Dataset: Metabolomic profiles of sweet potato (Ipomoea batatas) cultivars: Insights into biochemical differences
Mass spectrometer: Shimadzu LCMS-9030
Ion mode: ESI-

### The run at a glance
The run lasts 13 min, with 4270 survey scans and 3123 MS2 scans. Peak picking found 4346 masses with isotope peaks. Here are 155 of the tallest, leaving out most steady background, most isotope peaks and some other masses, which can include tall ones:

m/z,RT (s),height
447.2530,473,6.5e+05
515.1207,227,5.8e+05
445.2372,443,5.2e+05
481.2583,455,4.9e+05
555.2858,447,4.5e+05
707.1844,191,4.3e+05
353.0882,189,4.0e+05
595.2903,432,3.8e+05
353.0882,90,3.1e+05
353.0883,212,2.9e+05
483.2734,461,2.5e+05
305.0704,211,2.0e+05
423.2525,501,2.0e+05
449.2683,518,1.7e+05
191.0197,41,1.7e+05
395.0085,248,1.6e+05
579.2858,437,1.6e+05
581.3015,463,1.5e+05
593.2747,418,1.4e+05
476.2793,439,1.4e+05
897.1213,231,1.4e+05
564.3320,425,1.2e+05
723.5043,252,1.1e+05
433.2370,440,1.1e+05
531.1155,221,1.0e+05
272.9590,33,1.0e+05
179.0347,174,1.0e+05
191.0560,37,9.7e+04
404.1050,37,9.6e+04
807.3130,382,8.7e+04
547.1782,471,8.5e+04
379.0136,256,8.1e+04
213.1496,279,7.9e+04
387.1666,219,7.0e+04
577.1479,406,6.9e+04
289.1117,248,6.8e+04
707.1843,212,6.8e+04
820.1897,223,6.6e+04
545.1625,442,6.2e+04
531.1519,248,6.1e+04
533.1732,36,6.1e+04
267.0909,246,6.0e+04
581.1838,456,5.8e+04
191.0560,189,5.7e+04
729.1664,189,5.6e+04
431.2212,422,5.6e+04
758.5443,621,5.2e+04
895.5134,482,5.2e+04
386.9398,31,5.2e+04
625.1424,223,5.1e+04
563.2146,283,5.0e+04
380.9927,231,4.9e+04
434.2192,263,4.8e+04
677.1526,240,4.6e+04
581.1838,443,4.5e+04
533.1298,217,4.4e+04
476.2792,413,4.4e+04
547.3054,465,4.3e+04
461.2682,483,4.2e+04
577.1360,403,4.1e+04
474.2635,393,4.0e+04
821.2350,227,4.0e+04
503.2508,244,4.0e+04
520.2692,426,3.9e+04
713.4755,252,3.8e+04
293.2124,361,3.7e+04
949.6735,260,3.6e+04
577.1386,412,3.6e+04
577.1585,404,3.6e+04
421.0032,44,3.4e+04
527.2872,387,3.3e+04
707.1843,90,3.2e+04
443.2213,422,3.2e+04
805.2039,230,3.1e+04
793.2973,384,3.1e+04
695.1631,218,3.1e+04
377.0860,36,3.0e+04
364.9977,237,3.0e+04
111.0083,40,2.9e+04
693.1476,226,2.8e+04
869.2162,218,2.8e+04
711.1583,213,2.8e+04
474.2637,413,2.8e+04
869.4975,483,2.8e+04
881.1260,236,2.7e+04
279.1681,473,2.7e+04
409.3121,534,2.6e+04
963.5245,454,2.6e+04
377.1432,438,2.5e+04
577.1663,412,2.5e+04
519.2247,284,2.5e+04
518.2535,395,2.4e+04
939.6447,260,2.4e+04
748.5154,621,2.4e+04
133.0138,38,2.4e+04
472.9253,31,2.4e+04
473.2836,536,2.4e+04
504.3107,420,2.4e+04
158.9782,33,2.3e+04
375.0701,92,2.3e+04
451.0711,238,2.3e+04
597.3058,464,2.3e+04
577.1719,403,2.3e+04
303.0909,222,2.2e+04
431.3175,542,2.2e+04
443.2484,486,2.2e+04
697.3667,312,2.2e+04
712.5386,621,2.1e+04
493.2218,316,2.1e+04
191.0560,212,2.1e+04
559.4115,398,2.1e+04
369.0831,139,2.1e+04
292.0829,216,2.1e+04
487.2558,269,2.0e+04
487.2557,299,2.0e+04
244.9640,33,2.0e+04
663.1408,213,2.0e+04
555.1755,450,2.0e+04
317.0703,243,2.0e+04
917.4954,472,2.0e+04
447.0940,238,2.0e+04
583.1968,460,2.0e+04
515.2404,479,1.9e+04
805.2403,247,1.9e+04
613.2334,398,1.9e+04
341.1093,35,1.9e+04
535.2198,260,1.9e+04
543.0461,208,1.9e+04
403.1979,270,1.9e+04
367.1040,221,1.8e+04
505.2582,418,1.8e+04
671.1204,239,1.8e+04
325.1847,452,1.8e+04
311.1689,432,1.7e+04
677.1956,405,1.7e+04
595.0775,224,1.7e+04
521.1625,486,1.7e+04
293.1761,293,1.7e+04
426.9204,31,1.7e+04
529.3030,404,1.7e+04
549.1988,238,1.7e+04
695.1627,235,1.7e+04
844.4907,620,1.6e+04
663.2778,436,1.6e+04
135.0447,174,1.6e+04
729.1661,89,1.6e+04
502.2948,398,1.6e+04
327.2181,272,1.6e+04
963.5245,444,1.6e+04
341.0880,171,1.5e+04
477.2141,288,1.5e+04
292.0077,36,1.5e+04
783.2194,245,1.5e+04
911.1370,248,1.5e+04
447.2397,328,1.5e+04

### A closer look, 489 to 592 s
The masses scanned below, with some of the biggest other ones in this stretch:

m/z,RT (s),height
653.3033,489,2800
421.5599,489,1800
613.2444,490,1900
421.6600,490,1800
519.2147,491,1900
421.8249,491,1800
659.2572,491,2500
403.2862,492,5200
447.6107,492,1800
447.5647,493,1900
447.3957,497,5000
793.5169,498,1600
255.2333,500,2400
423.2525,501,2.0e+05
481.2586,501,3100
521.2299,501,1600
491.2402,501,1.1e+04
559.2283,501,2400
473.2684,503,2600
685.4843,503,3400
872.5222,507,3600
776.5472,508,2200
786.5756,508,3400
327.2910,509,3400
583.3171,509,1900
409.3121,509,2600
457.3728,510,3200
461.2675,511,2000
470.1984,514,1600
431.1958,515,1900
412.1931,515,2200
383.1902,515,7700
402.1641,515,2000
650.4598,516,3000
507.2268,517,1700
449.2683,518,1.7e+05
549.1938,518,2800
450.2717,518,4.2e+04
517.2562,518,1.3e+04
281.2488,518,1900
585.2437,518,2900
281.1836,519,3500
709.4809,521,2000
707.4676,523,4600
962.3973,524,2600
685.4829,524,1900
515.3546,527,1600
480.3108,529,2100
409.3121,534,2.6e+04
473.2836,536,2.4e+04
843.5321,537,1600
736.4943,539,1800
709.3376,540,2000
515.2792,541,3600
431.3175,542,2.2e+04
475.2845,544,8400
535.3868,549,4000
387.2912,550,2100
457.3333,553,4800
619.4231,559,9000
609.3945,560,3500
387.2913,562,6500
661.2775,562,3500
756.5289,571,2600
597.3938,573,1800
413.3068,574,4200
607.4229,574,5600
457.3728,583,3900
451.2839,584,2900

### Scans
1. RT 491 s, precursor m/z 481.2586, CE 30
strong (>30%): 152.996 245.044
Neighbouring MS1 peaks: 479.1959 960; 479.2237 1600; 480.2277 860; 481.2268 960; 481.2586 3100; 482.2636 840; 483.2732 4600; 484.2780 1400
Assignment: Tentative composition C22H42O9P-.

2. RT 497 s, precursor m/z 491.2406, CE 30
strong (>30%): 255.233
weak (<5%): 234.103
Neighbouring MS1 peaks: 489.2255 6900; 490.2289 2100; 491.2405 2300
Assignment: Tentative composition C21H41NaO9P-. Another ion of the same compound would help confirm this. Estimated probability 0.86.
Peak formulas, by exact mass:
- m/z 255.233 C16H31O2-

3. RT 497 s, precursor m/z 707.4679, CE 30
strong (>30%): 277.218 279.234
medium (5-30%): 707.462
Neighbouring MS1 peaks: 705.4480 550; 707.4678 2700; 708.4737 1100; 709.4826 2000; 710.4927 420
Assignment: The ion is C40H68O8P-. Estimated probability 1.00. Likely class: Glycerophospholipids.
Peak formulas, by exact mass:
- m/z 277.218 C18H29O2-
- m/z 279.234 C18H31O2-
- m/z 707.462 C40H68O8P- (precursor)

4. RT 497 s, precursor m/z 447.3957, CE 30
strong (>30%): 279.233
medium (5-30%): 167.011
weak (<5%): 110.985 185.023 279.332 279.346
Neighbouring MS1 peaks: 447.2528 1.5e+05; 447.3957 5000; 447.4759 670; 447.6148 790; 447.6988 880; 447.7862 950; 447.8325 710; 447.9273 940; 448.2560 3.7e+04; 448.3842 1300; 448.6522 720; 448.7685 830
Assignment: Tentative formulas, best first: C28H51N2O2-, score 0.38. The spectrum may be mixed.

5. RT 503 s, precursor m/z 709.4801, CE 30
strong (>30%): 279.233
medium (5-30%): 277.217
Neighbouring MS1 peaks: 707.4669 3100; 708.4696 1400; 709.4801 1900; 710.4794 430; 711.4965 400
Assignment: Likely formula C40H71O8P ([M-H]-, ion C40H70O8P-). Estimated probability 0.99. Likely class: Glycerophospholipids.
Possible structures for C40H71O8P [M-H]- (probability):
- CCC=CCC=CCC=CCCCCCCCC(=O)OC(COC(=O)CCCCCCCC=CCCCCCCCC)COP(=O)(O)OC 0.25
- CCC=CCC=CCC=CCCCCCCCCCC(=O)OC(COC(=O)CCCCCCCC=CCCCCCC)COP(=O)(O)OC 0.07
- CCCCC=CCC=CCCCCCCCC(=O)OCC(COP(=O)(O)OCC)OC(=O)CCCCCCCC=CCC=CCCCCC 0.06
- CCCC=CCC=CCCCCCCCC(=O)OCC(COP(=O)(O)OCCC)OC(=O)CCCCCCCC=CCC=CCCCCC 0.04
- none of these 0.58
Peak formulas, by exact mass:
- m/z 277.217 C18H29O2-
- m/z 279.233 C18H31O2-

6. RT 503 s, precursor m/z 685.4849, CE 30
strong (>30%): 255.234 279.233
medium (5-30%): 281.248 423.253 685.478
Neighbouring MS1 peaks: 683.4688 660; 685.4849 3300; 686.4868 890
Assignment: Likely formula C38H71O8P ([M-H]-, ion C38H70O8P-). Estimated probability 0.99. Likely class: Glycerophospholipids.
Possible structures for C38H71O8P [M-H]- (probability):
- CCCCCC=CCC=CCCCCCCCC(=O)OCC(COP(=O)(O)OC)OC(=O)CCCCCCCCCCCCCCC (in silico) 0.13
- CCCCCCC=CCCCCCCCC(=O)OCC(COP(=O)(O)OC)OC(=O)CCCCCCCC=CCCCCCCCC 0.11
- CCCCCCCC=CCCCCCCCC(=O)OCC(COP(=O)(O)OC)OC(=O)CCCCCCCC=CCCCCCCC 0.04
- none of these 0.72
Peak formulas, by exact mass:
- m/z 255.234 C16H31O2-
- m/z 279.233 C18H31O2-
- m/z 281.248 C18H33O2-
- m/z 423.253 C20H40O7P-
- m/z 685.478 C38H70O8P- (precursor)

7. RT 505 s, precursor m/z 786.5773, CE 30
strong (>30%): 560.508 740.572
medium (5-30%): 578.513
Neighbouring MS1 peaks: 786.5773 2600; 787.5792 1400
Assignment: Tentative composition C43H80NO11-. A better scan would help confirm this.

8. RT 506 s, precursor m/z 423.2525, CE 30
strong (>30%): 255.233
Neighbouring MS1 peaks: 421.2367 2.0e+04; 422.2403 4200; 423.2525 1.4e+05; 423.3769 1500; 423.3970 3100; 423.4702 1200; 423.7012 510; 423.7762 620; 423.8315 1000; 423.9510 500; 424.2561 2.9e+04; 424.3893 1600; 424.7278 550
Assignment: Tentatively CCCCCCCCCCCCCCCC(=O)OCC(O)COP(=O)(O)OC or a related isomer (C20H41O7P, [M-H]-). Estimated probability 0.55. Likely class: Glycerophospholipids.
Peak formulas, by exact mass:
- m/z 255.233 C16H31O2- (C4H9O5P lost)

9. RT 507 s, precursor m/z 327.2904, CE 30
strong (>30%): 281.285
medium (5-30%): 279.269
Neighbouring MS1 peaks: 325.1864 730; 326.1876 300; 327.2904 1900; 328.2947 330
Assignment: The ion is C20H39O3-. Estimated probability 1.00. Likely class: Fatty Acyls.
Peak formulas, by exact mass:
- m/z 279.269 C19H35O- (CH4O2 lost)
- m/z 281.285 C19H37O- (CH2O2 lost)

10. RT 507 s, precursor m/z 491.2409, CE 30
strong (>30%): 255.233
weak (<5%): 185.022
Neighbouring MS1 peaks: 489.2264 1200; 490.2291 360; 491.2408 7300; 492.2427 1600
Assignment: Appears at about the same time as scan 8, and together they fit one molecule, C20H41O7P, as [M-H]- there and [M-H+HCOONa]- here. So this ion is probably C21H41NaO9P-.
Peak formulas, by exact mass:
- m/z 255.233 C16H31O2-

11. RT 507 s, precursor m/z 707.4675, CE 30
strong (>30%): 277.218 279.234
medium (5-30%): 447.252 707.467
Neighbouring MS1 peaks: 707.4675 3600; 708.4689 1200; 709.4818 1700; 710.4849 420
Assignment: Likely formula C40H69O8P ([M-H]-, ion C40H68O8P-). Estimated probability 0.98.
Possible structures for C40H69O8P [M-H]- (probability):
- CCCCCC=CCC=CCC=CCCCCC(=O)OCC(COP(=O)(O)OC)OC(=O)CCCCCCCC=CCC=CCCCCC (in silico) 0.16
- none of these 0.84
Peak formulas, by exact mass:
- m/z 277.218 C18H29O2-
- m/z 279.234 C18H31O2-
- m/z 447.252 C22H40O7P-
- m/z 707.467 C40H68O8P- (precursor)

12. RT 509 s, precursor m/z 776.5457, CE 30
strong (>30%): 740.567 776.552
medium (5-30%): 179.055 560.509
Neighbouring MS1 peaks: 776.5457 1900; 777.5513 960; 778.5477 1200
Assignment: Probably HexCer 36:2;O3, C42H79NO9, as [M+Cl]-. Another ion of the same compound would help confirm this. Estimated probability 0.80.
Peak formulas, by exact mass:
- m/z 560.509 C38H69Cl-•
- m/z 740.567 C42H78NO9- (HCl lost)
- m/z 776.552 C42H79ClNO9- (precursor)

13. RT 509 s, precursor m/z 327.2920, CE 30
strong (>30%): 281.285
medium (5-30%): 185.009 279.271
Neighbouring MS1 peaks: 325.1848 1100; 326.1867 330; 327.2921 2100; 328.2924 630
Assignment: The ion is C20H39O3-. Estimated probability 0.99. Likely class: Fatty Acyls.
Peak formulas, by exact mass:
- m/z 281.285 C19H37O- (CH2O2 lost)

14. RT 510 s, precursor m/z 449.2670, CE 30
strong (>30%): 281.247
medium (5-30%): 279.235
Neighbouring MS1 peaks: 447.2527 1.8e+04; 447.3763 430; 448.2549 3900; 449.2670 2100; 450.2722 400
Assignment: Likely formula C22H43O7P ([M-H]-, ion C22H42O7P-). Estimated probability 0.93. Likely class: Glycerophospholipids. A better scan would help confirm this.
Possible structures for C22H43O7P [M-H]- (probability):
- CCCCCCCCC=CCCCCCCCC(=O)OCC(O)COP(=O)(O)OC 0.43
- CCCCCCCCC=CCCCCCCCC(=O)OC(CO)COP(=O)(O)OC 0.15
- (2-methoxy-3-phosphonooxypropyl) (Z)-octadec-9-enoate, CCCCCCCCC=CCCCCCCCC(=O)OCC(COP(=O)(O)O)OC 0.04
- none of these 0.38
Peak formulas, by exact mass:
- m/z 281.247 C18H33O2- (C4H9O5P lost)

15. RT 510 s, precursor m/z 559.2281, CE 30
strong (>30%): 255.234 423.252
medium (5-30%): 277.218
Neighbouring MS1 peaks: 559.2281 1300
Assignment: Tentative composition C24H39F3O9P-. Another ion of the same compound would help confirm this. Estimated probability 0.58.
Peak formulas, by exact mass:
- m/z 255.234 C16H31O2-

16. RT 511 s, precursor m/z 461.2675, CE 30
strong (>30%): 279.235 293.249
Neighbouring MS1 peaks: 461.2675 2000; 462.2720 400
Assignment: Likely formula C23H43O7P ([M-H]-, ion C23H42O7P-). Estimated probability 0.72.
Possible structures for C23H43O7P [M-H]- (probability):
- CCCCCC=CCC=CCCCCCCCC(=O)OCC(O)COP(=O)(O)OCC 0.29
- none of these 0.71
Peak formulas, by exact mass:
- m/z 293.249 C19H33O2- (C4H9O5P lost)

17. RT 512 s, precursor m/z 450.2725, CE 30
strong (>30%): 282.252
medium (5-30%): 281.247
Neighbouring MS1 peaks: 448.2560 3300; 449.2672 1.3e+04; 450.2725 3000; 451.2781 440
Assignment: The ion is C22H42O7P-. What was isolated is the M+1 isotope of that ion.

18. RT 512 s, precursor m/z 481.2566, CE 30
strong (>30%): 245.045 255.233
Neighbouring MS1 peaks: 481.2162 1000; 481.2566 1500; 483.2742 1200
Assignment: The ion is C22H42O9P-. Estimated probability 0.98. Likely class: Glycerophospholipids. A better scan would help confirm this.
Peak formulas, by exact mass:
- m/z 255.233 C16H31O2-

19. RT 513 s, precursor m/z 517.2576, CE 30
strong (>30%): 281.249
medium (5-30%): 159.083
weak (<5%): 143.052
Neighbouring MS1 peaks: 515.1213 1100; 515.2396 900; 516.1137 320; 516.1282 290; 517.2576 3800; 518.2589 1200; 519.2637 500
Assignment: Appears at about the same time as scan 14, and the two masses fit one molecule, C22H43O7P, as [M-H]- there and [M-H+HCOONa]- here. The ion is then C23H43NaO9P-.
Peak formulas, by exact mass:
- m/z 281.249 C18H33O2-

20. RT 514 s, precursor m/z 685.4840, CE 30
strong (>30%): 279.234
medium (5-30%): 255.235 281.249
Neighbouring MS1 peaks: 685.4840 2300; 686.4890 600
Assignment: Likely formula C38H71O8P ([M-H]-, ion C38H70O8P-). Estimated probability 0.99. Likely class: Glycerophospholipids.
Possible structures for C38H71O8P [M-H]- (probability):
- CCCCCC=CCC=CCCCCCCCC(=O)OCC(COP(=O)(O)OC)OC(=O)CCCCCCCCCCCCCCC (in silico) 0.13
- CCCCCCC=CCCCCCCCC(=O)OCC(COP(=O)(O)OC)OC(=O)CCCCCCCC=CCCCCCCCC 0.11
- CCCCCCCC=CCCCCCCCC(=O)OCC(COP(=O)(O)OC)OC(=O)CCCCCCCC=CCCCCCCC 0.04
- none of these 0.72
Peak formulas, by exact mass:
- m/z 279.234 C18H31O2-
- m/z 281.249 C18H33O2-

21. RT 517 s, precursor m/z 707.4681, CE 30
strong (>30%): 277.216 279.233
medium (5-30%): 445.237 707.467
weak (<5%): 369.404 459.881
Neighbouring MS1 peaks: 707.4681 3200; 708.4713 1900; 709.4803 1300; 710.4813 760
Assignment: Likely formula C40H69O8P ([M-H]-, ion C40H68O8P-). Estimated probability 0.98. Likely class: Glycerophospholipids.
Possible structures for C40H69O8P [M-H]- (probability):
- CCCCCC=CCC=CCC=CCCCCC(=O)OCC(COP(=O)(O)OC)OC(=O)CCCCCCCC=CCC=CCCCCC (in silico) 0.16
- none of these 0.84
Peak formulas, by exact mass:
- m/z 277.216 C18H29O2-
- m/z 279.233 C18H31O2-
- m/z 445.237 C22H38O7P-
- m/z 707.467 C40H68O8P- (precursor)

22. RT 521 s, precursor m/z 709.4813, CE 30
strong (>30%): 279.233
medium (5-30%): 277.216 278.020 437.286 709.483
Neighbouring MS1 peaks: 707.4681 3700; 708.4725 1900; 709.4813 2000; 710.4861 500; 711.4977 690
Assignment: [M-H]- of C40H71O8P; probably CCCCCC=CCC=CCCCCCCCC(=O)OCC(COP(=O)(O)OC)OC(=O)CCCCCCCC=CCC=CCCCCC or a near isomer. Estimated probability 0.81. Likely class: Glycerophospholipids.
Peak formulas, by exact mass:
- m/z 277.216 C18H29O2-
- m/z 279.233 C18H31O2-
- m/z 709.483 C40H70O8P- (precursor)

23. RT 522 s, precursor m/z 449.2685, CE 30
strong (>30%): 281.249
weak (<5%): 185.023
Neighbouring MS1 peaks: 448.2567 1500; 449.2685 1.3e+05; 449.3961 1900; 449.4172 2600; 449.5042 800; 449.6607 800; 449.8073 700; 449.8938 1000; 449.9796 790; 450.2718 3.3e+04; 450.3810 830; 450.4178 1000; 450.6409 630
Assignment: Tentatively CCCCCCCCC=CCCCCCCCC(=O)OCC(O)COP(=O)(O)OC or a related isomer (C22H43O7P, [M-H]-). Estimated probability 0.51. Likely class: Glycerophospholipids.
Possible structures for C22H43O7P [M-H]- (probability):
- CCCCCCCCC=CCCCCCCCC(=O)OCC(O)COP(=O)(O)OC 0.34
- CCCCCCCCC=CCCCCCCCC(=O)OC(CO)COP(=O)(O)OC 0.19
- (2-methoxy-3-phosphonooxypropyl) (Z)-octadec-9-enoate, CCCCCCCCC=CCCCCCCCC(=O)OCC(COP(=O)(O)O)OC 0.04
- none of these 0.43
Peak formulas, by exact mass:
- m/z 281.249 C18H33O2- (C4H9O5P lost)

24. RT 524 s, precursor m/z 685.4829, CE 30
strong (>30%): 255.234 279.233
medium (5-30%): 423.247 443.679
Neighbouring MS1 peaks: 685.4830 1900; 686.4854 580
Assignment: Likely formula C38H71O8P ([M-H]-, ion C38H70O8P-). Estimated probability 0.91. Likely class: Glycerophospholipids. A better scan would help confirm this.
Possible structures for C38H71O8P [M-H]- (probability):
- CCCCCC=CCC=CCCCCCCCC(=O)OC(COC(=O)CCCCCCCCCCCCCCC)COP(=O)(O)OC 0.27
- CCCCCC=CCC=CCCCCCCCC(=O)OCC(COP(=O)(O)OC)OC(=O)CCCCCCCCCCCCCCC (in silico) 0.03
- none of these 0.70
Peak formulas, by exact mass:
- m/z 279.233 C18H31O2-

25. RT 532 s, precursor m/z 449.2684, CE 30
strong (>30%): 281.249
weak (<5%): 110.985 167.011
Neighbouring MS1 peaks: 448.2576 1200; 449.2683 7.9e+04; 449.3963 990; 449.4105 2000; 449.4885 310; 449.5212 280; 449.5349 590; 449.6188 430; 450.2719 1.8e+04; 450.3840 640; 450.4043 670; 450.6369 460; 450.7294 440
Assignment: Likely formula C22H43O7P ([M-H]-, ion C22H42O7P-). Estimated probability 0.99. Likely class: Glycerophospholipids.
Possible structures for C22H43O7P [M-H]- (probability):
- CCCCCCCCC=CCCCCCCCC(=O)OCC(O)COP(=O)(O)OC 0.47
- CCCCCCCCC=CCCCCCCCC(=O)OC(CO)COP(=O)(O)OC 0.17
- (2-methoxy-3-phosphonooxypropyl) (Z)-octadec-9-enoate, CCCCCCCCC=CCCCCCCCC(=O)OCC(COP(=O)(O)O)OC 0.04
- none of these 0.32
Peak formulas, by exact mass:
- m/z 167.011 C4H8O5P-
- m/z 281.249 C18H33O2- (C4H9O5P lost)

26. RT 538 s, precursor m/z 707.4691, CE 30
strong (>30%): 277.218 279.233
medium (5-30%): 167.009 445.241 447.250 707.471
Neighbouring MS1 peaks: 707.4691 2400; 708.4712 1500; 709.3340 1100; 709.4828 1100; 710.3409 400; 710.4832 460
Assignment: Likely formula C40H69O8P ([M-H]-, ion C40H68O8P-). Estimated probability 0.98. Likely class: Glycerophospholipids.
Possible structures for C40H69O8P [M-H]- (probability):
- CCCCCC=CCC=CCC=CCCCCC(=O)OCC(COP(=O)(O)OC)OC(=O)CCCCCCCC=CCC=CCCCCC (in silico) 0.16
- none of these 0.84
Peak formulas, by exact mass:
- m/z 277.218 C18H29O2-
- m/z 279.233 C18H31O2-
- m/z 447.250 C22H40O7P-
- m/z 707.471 C40H68O8P- (precursor)

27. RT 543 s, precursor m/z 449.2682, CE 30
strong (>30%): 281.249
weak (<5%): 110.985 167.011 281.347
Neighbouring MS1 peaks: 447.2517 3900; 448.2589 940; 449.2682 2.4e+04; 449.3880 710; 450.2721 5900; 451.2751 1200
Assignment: Likely formula C22H43O7P ([M-H]-, ion C22H42O7P-). Estimated probability 0.99.
Possible structures for C22H43O7P [M-H]- (probability):
- CCCCCCCCC=CCCCCCCCC(=O)OCC(O)COP(=O)(O)OC 0.47
- CCCCCCCCC=CCCCCCCCC(=O)OC(CO)COP(=O)(O)OC 0.17
- (2-methoxy-3-phosphonooxypropyl) (Z)-octadec-9-enoate, CCCCCCCCC=CCCCCCCCC(=O)OCC(COP(=O)(O)O)OC 0.04
- none of these 0.32
Peak formulas, by exact mass:
- m/z 167.011 C4H8O5P-
- m/z 281.249 C18H33O2- (C4H9O5P lost)

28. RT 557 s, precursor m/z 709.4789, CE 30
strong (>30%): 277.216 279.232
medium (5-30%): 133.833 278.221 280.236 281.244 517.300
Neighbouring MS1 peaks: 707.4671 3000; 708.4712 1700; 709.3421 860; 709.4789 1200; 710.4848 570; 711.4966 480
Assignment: C40H71O8P, seen as [M-H]-: *OCC(COP(=O)(O)OC)O* with * = 2 chains, 36:4 in total. Sum composition; the individual chains are not resolved.
Peak formulas, by exact mass:
- m/z 277.216 C18H29O2-
- m/z 279.232 C18H31O2-

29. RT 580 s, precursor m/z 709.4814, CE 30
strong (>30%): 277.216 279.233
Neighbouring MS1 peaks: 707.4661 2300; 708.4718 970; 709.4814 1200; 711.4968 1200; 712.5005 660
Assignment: Likely formula C40H71O8P ([M-H]-, ion C40H70O8P-). Estimated probability 0.93. Likely class: Glycerophospholipids. A better scan would help confirm this.
Possible structures for C40H71O8P [M-H]- (probability):
- CCC=CCC=CCC=CCCCCCCCC(=O)OC(COC(=O)CCCCCCCC=CCCCCCCCC)COP(=O)(O)OC 0.23
- CCC=CCC=CCC=CCCCCCCCCCC(=O)OC(COC(=O)CCCCCCCC=CCCCCCC)COP(=O)(O)OC 0.06
- CCCCC=CCC=CCCCCCCCC(=O)OCC(COP(=O)(O)OCC)OC(=O)CCCCCCCC=CCC=CCCCCC 0.06
- CCCC=CCC=CCCCCCCCC(=O)OCC(COP(=O)(O)OCCC)OC(=O)CCCCCCCC=CCC=CCCCCC 0.04
- none of these 0.61
Peak formulas, by exact mass:
- m/z 277.216 C18H29O2-
- m/z 279.233 C18H31O2-

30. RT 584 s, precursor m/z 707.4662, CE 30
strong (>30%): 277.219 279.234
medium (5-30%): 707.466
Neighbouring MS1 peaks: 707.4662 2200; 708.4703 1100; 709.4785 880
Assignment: Tentative composition C40H68O8P-. A better scan would help confirm this.

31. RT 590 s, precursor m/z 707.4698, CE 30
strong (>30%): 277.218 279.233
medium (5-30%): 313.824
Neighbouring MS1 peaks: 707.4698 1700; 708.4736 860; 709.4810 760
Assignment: Likely formula C40H69O8P ([M-H]-, ion C40H68O8P-). Estimated probability 0.93. Likely class: Glycerophospholipids. A better scan would help confirm this.
Possible structures for C40H69O8P [M-H]- (probability):
- CCCCCC=CCC=CCC=CCCCCC(=O)OCC(COP(=O)(O)OC)OC(=O)CCCCCCCC=CCC=CCCCCC (in silico) 0.14
- none of these 0.86
Peak formulas, by exact mass:
- m/z 277.218 C18H29O2-
- m/z 279.233 C18H31O2-

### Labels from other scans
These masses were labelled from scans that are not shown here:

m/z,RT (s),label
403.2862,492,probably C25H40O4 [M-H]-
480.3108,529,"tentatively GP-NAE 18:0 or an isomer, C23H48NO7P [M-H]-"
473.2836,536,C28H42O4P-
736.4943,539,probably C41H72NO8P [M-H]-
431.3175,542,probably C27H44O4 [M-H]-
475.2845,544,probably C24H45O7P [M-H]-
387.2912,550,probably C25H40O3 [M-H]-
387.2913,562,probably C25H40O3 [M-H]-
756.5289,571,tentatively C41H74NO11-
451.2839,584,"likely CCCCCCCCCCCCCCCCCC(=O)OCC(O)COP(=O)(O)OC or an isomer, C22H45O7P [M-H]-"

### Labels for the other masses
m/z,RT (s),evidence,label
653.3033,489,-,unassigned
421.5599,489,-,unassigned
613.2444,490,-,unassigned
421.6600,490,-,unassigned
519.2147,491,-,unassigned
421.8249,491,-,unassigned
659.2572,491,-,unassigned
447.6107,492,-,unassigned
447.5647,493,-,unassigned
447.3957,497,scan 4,unassigned
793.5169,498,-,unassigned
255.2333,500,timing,probably an in-source fragment of the molecule that gives 423.2525 (tentatively CCCCCCCCCCCCCCCC(=O)OCC(O)COP(=O)(O)OC or an isomer)
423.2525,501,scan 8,"tentatively CCCCCCCCCCCCCCCC(=O)OCC(O)COP(=O)(O)OC or an isomer, C20H41O7P [M-H]-"
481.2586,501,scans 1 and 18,tentatively C22H42O9P-
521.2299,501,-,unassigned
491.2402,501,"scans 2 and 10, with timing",probably [M-H+HCOONa]- of the molecule that gives 423.2525 (tentatively CCCCCCCCCCCCCCCC(=O)OCC(O)COP(=O)(O)OC or an isomer)
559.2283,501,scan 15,tentatively C24H39F3O9P-
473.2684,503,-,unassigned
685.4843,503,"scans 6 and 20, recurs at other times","probably C38H71O8P [M-H]- (perhaps background, or a peak's tail)"
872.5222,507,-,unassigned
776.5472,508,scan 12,"likely HexCer 36:2;O3, C42H79NO9 [M+Cl]-"
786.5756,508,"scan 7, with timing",probably [M+HCOO]- of the molecule that gives 776.5472 (likely HexCer 36:2;O3)
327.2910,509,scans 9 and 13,C20H39O3-
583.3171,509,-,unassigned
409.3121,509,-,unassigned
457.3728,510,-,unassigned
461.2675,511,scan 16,probably C23H43O7P [M-H]-
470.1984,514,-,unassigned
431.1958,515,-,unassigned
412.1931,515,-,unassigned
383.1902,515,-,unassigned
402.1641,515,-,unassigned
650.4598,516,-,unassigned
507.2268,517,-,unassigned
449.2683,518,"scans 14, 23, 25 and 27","tentatively CCCCCCCCC=CCCCCCCCC(=O)OCC(O)COP(=O)(O)OC or an isomer, C22H43O7P [M-H]-"
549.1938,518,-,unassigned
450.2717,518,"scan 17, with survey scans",probably an isotope peak of 449.2683
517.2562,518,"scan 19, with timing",probably [M-H+HCOONa]- of the molecule that gives 449.2683 (tentatively CCCCCCCCC=CCCCCCCCC(=O)OCC(O)COP(=O)(O)OC or an isomer)
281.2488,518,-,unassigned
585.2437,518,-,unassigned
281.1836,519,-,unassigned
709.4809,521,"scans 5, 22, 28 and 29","likely CCCCCC=CCC=CCCCCCCCC(=O)OCC(COP(=O)(O)OC)OC(=O)CCCCCCCC=CCC=CCCCCC or an isomer, C40H71O8P [M-H]-"
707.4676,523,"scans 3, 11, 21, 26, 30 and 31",probably C40H69O8P [M-H]-
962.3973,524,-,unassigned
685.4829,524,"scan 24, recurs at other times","probably C38H71O8P [M-H]- (perhaps background, or a peak's tail)"
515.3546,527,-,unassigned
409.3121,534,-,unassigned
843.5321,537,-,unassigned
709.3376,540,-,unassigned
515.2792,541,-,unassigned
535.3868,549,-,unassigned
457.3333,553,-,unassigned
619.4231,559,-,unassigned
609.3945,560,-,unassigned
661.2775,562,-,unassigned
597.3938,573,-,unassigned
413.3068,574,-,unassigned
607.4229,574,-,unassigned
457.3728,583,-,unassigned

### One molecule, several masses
- At 501 s, 3 masses probably come from one molecule, tentatively CCCCCCCCCCCCCCCC(=O)OCC(O)COP(=O)(O)OC or an isomer (C20H41O7P): 423.2525 [M-H]-, 491.2402 [M-H+HCOONa]- and 255.2333 fragment.
- At 508 s, 2 masses probably come from one molecule, likely HexCer 36:2;O3 (C42H79NO9): 776.5472 [M+Cl]- and 786.5756 [M+HCOO]-.
- At 518 s, 2 masses probably come from one molecule, tentatively CCCCCCCCC=CCCCCCCCC(=O)OCC(O)COP(=O)(O)OC or an isomer (C22H43O7P): 449.2683 [M-H]- and 517.2562 [M-H+HCOONa]-.